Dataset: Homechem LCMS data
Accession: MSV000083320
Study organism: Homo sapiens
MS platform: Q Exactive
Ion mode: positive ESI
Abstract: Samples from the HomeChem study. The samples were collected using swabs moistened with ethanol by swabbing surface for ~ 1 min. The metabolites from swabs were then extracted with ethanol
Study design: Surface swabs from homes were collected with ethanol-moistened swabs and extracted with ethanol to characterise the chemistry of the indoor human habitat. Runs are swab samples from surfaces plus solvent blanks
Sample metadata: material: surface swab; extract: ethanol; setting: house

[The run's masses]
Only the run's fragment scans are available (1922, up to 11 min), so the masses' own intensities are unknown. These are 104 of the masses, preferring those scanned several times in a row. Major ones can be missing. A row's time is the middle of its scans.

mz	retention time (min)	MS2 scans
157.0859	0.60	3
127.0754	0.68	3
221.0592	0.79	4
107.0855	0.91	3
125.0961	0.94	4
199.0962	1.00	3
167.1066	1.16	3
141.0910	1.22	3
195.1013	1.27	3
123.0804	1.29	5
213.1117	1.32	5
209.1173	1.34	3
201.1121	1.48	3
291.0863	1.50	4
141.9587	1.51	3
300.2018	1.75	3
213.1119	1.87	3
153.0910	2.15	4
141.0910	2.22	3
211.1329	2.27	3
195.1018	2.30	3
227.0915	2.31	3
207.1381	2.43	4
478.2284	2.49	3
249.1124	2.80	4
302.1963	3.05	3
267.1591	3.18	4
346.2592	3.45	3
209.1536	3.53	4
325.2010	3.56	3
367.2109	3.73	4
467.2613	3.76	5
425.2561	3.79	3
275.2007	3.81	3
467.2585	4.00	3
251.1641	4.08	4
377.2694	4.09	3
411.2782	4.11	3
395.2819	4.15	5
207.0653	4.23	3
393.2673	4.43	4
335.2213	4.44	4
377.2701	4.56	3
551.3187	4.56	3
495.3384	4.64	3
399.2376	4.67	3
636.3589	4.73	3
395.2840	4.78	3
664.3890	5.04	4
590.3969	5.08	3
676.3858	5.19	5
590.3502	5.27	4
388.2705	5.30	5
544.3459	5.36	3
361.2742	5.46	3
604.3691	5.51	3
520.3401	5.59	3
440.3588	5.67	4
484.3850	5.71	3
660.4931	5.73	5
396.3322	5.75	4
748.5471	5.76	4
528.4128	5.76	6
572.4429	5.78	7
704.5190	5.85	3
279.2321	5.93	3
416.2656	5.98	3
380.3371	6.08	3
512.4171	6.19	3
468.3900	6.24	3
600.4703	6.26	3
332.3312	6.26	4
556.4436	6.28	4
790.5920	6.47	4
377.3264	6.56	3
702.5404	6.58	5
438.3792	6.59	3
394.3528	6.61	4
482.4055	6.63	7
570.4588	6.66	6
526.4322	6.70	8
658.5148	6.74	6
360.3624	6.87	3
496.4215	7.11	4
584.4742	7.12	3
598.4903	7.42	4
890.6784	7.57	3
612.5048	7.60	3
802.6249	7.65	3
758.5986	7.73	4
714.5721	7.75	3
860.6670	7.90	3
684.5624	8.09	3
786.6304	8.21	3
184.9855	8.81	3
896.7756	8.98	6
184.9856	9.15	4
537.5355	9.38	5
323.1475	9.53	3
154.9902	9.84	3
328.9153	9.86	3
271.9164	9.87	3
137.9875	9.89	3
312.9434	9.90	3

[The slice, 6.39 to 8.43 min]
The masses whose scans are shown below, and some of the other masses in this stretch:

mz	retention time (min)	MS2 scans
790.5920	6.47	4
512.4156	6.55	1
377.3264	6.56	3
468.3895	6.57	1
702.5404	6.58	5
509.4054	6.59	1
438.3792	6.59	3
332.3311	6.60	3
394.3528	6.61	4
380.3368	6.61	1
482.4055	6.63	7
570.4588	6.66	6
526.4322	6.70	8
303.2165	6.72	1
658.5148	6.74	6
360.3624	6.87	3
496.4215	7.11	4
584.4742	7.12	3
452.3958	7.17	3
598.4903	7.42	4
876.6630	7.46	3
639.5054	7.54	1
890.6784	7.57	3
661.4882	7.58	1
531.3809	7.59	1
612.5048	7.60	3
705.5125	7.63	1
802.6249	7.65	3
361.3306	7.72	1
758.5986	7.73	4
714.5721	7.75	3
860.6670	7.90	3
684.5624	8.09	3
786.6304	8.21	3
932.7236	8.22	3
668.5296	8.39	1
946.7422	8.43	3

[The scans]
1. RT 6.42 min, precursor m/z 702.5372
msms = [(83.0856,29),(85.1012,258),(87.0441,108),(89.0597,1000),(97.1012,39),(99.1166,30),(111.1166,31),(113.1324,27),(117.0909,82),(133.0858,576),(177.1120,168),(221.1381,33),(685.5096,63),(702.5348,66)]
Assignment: Ion C35H76NO12+, likely [M+NH4]+ of C35H72O12; structure open. Confidence 0.80. Class: Organooxygen compounds.
Ranked candidates for C35H72O12 [M+NH4]+:
- CCCCCCCCCCCCCOCCOCCOCCOCCOCCOCCOCCOCCOCCOCCOCCO (0.47)
- CC(C)CCCCCCCCCCOCCOCCOCCOCCOCCOCCOCCOCCOCCOCCOCCO (0.04)
- none of these (0.49)
Peaks:
- 702.5348 = C35H76NO12+ precursor
- 685.5096 = C35H73O12+ (NH3 lost)
- 177.1120 = C8H17O4+
- 133.0858 = C6H13O3+
- 117.0909 = C6H13O2+
- 89.0597 = C4H9O2+
- 87.0441 = C4H7O2+
- 85.1012 = C6H13+

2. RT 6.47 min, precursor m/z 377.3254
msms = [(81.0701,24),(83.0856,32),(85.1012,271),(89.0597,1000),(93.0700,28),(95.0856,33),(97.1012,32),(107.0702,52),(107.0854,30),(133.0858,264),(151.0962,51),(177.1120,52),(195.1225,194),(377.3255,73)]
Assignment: [M+H]+ of C21H44O5; a weak lead is 2-[2-[2-(2-tridecoxyethoxy)ethoxy]ethoxy]ethanol, CCCCCCCCCCCCCOCCOCCOCCOCCO or something close to it. Confidence 0.62. Class: Organooxygen compounds.
Peaks:
- 377.3255 = C21H45O5+ precursor
- 195.1225 = C8H19O5+
- 151.0962 = C6H15O4+
- 107.0702 = C4H11O3+
- 85.1012 = C6H13+

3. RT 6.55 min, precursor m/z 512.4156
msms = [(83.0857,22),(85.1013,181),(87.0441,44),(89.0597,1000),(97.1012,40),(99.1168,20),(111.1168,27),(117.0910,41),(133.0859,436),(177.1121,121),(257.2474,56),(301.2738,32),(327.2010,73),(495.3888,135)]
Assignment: Likely Dodecylheptaglycol, CCCCCCCCCCCCOCCOCCOCCOCCOCCOCCOCCO or a close isomer (C26H54O8, [M+NH4]+). Confidence 0.70. Class: Organooxygen compounds.
Peaks:
- 495.3888 = C26H55O8+ (NH3 lost)
- 327.2010 = C14H31O8+
- 257.2474 = C16H33O2+
- 177.1121 = C8H17O4+
- 133.0859 = C6H13O3+
- 117.0910 = C6H13O2+
- 89.0597 = C4H9O2+
- 87.0441 = C4H7O2+
- 85.1013 = C6H13+

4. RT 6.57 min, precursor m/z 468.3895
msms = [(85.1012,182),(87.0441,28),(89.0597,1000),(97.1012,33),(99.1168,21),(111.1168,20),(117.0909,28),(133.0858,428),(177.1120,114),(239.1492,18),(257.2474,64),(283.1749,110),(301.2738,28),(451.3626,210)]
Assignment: Ion C24H54NO7+, likely [M+NH4]+ of C24H50O7; structure open. Confidence 0.82. Class: Organooxygen compounds.
Ranked candidates for C24H50O7 [M+NH4]+:
- Hexaethylene glycol monododecyl ether, CCCCCCCCCCCCOCCOCCOCCOCCOCCOCCO (0.38)
- CCCCCCCCCCC(C)OCCOCCOCCOCCOCCOCCO (in silico) (0.05)
- none of these (0.57)
Peaks:
- 451.3626 = C24H51O7+ (NH3 lost)
- 283.1749 = C12H27O7+
- 257.2474 = C16H33O2+
- 85.1012 = C6H13+

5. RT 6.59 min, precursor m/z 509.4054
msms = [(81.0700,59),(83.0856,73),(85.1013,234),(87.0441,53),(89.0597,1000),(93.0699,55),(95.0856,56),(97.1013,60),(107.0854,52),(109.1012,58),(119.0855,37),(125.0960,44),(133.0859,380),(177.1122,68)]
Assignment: Ion C27H57O8+, likely [M+H]+ of C27H56O8; structure open. Confidence 0.90. Class: Organooxygen compounds. A better scan would help confirm this.
Ranked candidates for C27H56O8 [M+H]+:
- CCCCCCCCCCCCCOCCOCCOCCOCCOCCOCCOCCO (0.10)
- CC(C)CCCCCCCCCCOCCOCCOCCOCCOCCOCCOCCO (0.08)
- none of these (0.82)
Peaks:
- 125.0960 = C8H13O+
- 109.1012 = C8H13+
- 107.0854 = C8H11+
- 97.1013 = C7H13+
- 95.0856 = C7H11+
- 93.0699 = C7H9+
- 87.0441 = C4H7O2+
- 85.1013 = C6H13+
- 83.0856 = C6H11+
- 81.0700 = C6H9+

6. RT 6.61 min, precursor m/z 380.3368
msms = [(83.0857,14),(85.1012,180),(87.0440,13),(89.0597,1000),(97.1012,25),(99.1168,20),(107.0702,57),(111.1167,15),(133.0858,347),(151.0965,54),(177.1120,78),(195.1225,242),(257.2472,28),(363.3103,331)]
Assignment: Likely 3,6,9,12-Tetraoxatetracosan-1-ol, CCCCCCCCCCCCOCCOCCOCCOCCO or a close isomer (C20H42O5, [M+NH4]+). Confidence 0.83. Class: Organooxygen compounds.
Peaks:
- 363.3103 = C20H43O5+ (NH3 lost)
- 195.1225 = C8H19O5+
- 151.0965 = C6H15O4+
- 107.0702 = C4H11O3+
- 85.1012 = C6H13+

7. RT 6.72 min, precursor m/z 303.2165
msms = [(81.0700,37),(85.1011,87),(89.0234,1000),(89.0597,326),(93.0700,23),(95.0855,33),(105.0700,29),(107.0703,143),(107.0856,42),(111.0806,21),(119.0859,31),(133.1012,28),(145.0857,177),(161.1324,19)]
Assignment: Ion C16H31O5+, likely [M+H]+ of C16H30O5; structure open. Confidence 0.98.
Peaks:
- 145.0857 = C7H13O3+
- 107.0856 = C8H11+
- 107.0703 = C4H11O3+
- 89.0597 = C4H9O2+
- 89.0234 = C3H5O3+
- 85.1011 = C6H13+

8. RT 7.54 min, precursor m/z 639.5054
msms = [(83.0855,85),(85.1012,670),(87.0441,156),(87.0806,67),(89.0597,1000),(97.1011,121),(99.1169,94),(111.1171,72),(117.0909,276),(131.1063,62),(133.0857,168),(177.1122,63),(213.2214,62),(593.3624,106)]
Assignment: [M+H]+ of C34H70O10; a weak lead is CCCCCCCCCCCCCCCCOCCOCCOCCOCCOCCOCCOCCOCCOCCO or something close to it. Confidence 0.51. Class: Organooxygen compounds.
Peaks:
- 213.2214 = C14H29O+
- 131.1063 = C7H15O2+
- 117.0909 = C6H13O2+
- 111.1171 = C8H15+
- 99.1169 = C7H15+
- 97.1011 = C7H13+
- 87.0806 = C5H11O+
- 87.0441 = C4H7O2+
- 85.1012 = C6H13+
- 83.0855 = C6H11+

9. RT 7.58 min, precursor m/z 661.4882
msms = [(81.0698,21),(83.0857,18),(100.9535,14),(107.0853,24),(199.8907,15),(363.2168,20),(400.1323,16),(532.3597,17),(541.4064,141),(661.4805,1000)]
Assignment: Comes out with scan 8, and the two masses fit one molecule, C34H70O10, as [M+H]+ there and [M+Na]+ here. From this scan alone: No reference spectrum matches. Formula: undetermined. Low-mass fragments fit 107.0853 C8H11+, 83.0857 C6H11+, 81.0698 C6H9+.

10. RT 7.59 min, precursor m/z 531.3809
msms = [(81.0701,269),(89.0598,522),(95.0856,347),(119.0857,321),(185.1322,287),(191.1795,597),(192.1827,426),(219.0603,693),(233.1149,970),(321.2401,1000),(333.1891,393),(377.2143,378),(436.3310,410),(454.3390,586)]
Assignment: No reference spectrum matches. Formula: undetermined. Low-mass fragments fit 119.0857 C9H11+, 95.0856 C7H11+, 89.0598 C4H9O2+, 81.0701 C6H9+.

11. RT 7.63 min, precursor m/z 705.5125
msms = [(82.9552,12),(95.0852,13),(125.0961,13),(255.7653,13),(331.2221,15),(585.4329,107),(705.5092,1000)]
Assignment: Ion C36H74NaO11+, likely [M+Na]+ of C36H74O11; structure open. This ion alone may not settle the call. Confidence 0.90.
Peaks:
- 705.5092 = C36H74NaO11+ precursor
- 585.4329 = C31H62NaO8+
- 125.0961 = C8H13O+
- 95.0852 = C7H11+

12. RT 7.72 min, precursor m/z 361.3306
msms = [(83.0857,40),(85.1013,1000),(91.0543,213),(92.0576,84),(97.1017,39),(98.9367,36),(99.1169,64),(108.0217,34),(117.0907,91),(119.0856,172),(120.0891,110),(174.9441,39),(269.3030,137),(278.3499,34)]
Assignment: Ion C21H45O4+, likely [M+H]+ of C21H44O4; structure open. Confidence 0.92.
Ranked candidates for C21H44O4 [M+H]+:
- 2-[2-(2-pentadecoxyethoxy)ethoxy]ethanol, CCCCCCCCCCCCCCCOCCOCCOCCO (0.16)
- 1-[1-(1-dodecoxypropan-2-yloxy)propan-2-yloxy]propan-2-ol, CCCCCCCCCCCCOCC(C)OCC(C)OCC(C)O (0.03)
- none of these (0.81)
Peaks:
- 119.0856 = C9H11+
- 117.0907 = C6H13O2+
- 99.1169 = C7H15+
- 91.0543 = C7H7+
- 85.1013 = C6H13+
- 83.0857 = C6H11+

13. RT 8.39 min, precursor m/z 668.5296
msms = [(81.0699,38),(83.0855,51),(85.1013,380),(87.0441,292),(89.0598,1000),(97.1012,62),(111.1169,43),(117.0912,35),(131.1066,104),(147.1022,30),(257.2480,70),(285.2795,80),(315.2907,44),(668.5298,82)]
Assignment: Ion C35H74NO10+, likely [M+NH4]+ of C35H70O10; structure open. Confidence 0.93.
Ranked candidates for C35H70O10 [M+NH4]+:
- C=CCOCCOCCOCCOCCOCCOCCOCCOCCOCCOCCCCCCCCCCCCCC (in silico) (0.16)
- none of these (0.84)
Peaks:
- 668.5298 = C35H74NO10+ precursor
- 285.2795 = C18H37O2+
- 257.2480 = C16H33O2+
- 131.1066 = C7H15O2+
- 111.1169 = C8H15+
- 97.1012 = C7H13+
- 87.0441 = C4H7O2+
- 85.1013 = C6H13+
- 83.0855 = C6H11+

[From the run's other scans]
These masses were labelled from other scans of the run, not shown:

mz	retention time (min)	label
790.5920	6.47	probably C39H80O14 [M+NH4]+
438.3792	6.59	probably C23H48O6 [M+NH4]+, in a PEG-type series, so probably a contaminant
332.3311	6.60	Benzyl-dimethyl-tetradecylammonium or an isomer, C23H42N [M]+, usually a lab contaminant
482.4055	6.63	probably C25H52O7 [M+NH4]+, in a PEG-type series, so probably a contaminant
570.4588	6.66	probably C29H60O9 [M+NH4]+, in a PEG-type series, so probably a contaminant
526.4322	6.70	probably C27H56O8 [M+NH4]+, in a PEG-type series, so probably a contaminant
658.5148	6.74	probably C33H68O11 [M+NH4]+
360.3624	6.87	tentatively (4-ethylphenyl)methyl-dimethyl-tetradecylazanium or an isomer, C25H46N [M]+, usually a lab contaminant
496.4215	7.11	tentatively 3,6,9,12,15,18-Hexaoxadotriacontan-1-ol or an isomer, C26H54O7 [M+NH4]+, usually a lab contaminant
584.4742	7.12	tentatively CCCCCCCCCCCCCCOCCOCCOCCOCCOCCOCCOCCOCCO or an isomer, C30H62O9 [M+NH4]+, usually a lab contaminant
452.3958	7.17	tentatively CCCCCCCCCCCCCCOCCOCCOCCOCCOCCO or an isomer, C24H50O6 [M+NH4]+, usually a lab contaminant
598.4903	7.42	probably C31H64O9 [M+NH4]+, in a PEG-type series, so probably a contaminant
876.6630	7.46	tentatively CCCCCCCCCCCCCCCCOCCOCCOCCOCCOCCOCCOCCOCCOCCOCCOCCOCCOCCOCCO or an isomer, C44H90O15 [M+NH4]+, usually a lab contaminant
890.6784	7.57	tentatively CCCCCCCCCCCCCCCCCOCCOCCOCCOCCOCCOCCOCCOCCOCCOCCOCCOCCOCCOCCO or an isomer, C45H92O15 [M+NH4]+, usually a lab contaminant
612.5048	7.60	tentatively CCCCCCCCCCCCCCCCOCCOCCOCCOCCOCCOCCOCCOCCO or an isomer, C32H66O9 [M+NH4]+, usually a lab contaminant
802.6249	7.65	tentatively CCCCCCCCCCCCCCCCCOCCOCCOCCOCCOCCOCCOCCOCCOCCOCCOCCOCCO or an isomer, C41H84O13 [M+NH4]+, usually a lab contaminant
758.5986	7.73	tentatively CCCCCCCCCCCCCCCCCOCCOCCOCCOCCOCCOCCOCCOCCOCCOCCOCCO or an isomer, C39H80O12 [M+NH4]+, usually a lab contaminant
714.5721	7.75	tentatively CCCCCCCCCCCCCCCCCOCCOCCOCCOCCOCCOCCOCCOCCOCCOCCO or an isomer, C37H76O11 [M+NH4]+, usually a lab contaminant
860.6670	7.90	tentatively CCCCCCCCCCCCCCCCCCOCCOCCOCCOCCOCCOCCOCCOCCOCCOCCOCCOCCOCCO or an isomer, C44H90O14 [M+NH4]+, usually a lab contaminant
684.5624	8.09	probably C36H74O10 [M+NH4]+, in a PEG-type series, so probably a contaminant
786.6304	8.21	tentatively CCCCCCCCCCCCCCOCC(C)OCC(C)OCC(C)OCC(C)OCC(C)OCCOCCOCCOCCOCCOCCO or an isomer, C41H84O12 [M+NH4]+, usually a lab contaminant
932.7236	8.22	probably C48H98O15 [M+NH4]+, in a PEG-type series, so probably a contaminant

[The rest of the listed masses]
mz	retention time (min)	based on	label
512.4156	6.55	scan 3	likely Dodecylheptaglycol or an isomer, C26H54O8 [M+NH4]+, usually a lab contaminant
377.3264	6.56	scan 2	tentatively 2-[2-[2-(2-tridecoxyethoxy)ethoxy]ethoxy]ethanol or an isomer, C21H44O5 [M+H]+, usually a lab contaminant
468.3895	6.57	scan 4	probably C24H50O7 [M+NH4]+, in a PEG-type series, so probably a contaminant
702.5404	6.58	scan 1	probably C35H72O12 [M+NH4]+
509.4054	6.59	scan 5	probably C27H56O8 [M+H]+
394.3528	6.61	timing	probably [M+NH4]+ of the molecule that gives 377.3264 (C21H44O5), usually a lab contaminant
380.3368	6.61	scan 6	likely 3,6,9,12-Tetraoxatetracosan-1-ol or an isomer, C20H42O5 [M+NH4]+, usually a lab contaminant
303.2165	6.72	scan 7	probably C16H30O5 [M+H]+
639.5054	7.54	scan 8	tentatively CCCCCCCCCCCCCCCCOCCOCCOCCOCCOCCOCCOCCOCCOCCO or an isomer, C34H70O10 [M+H]+, usually a lab contaminant
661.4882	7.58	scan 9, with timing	probably [M+Na]+ of the molecule that gives 639.5054 (tentatively CCCCCCCCCCCCCCCCOCCOCCOCCOCCOCCOCCOCCOCCOCCO or an isomer), usually a lab contaminant
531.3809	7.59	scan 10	unassigned
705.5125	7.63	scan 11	probably C36H74O11 [M+Na]+
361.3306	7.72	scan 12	probably C21H44O4 [M+H]+
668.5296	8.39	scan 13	probably C35H70O10 [M+NH4]+
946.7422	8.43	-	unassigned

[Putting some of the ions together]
- At 6.56 min, 2 masses probably come from one molecule, tentatively 2-[2-[2-(2-tridecoxyethoxy)ethoxy]ethoxy]ethanol or an isomer (C21H44O5), usually a lab contaminant: 377.3264 [M+H]+ and 394.3528 [M+NH4]+.
- At 7.54 min, 2 masses probably come from one molecule, tentatively CCCCCCCCCCCCCCCCOCCOCCOCCOCCOCCOCCOCCOCCOCCO or an isomer (C34H70O10), usually a lab contaminant: 639.5054 [M+H]+ and 661.4882 [M+Na]+.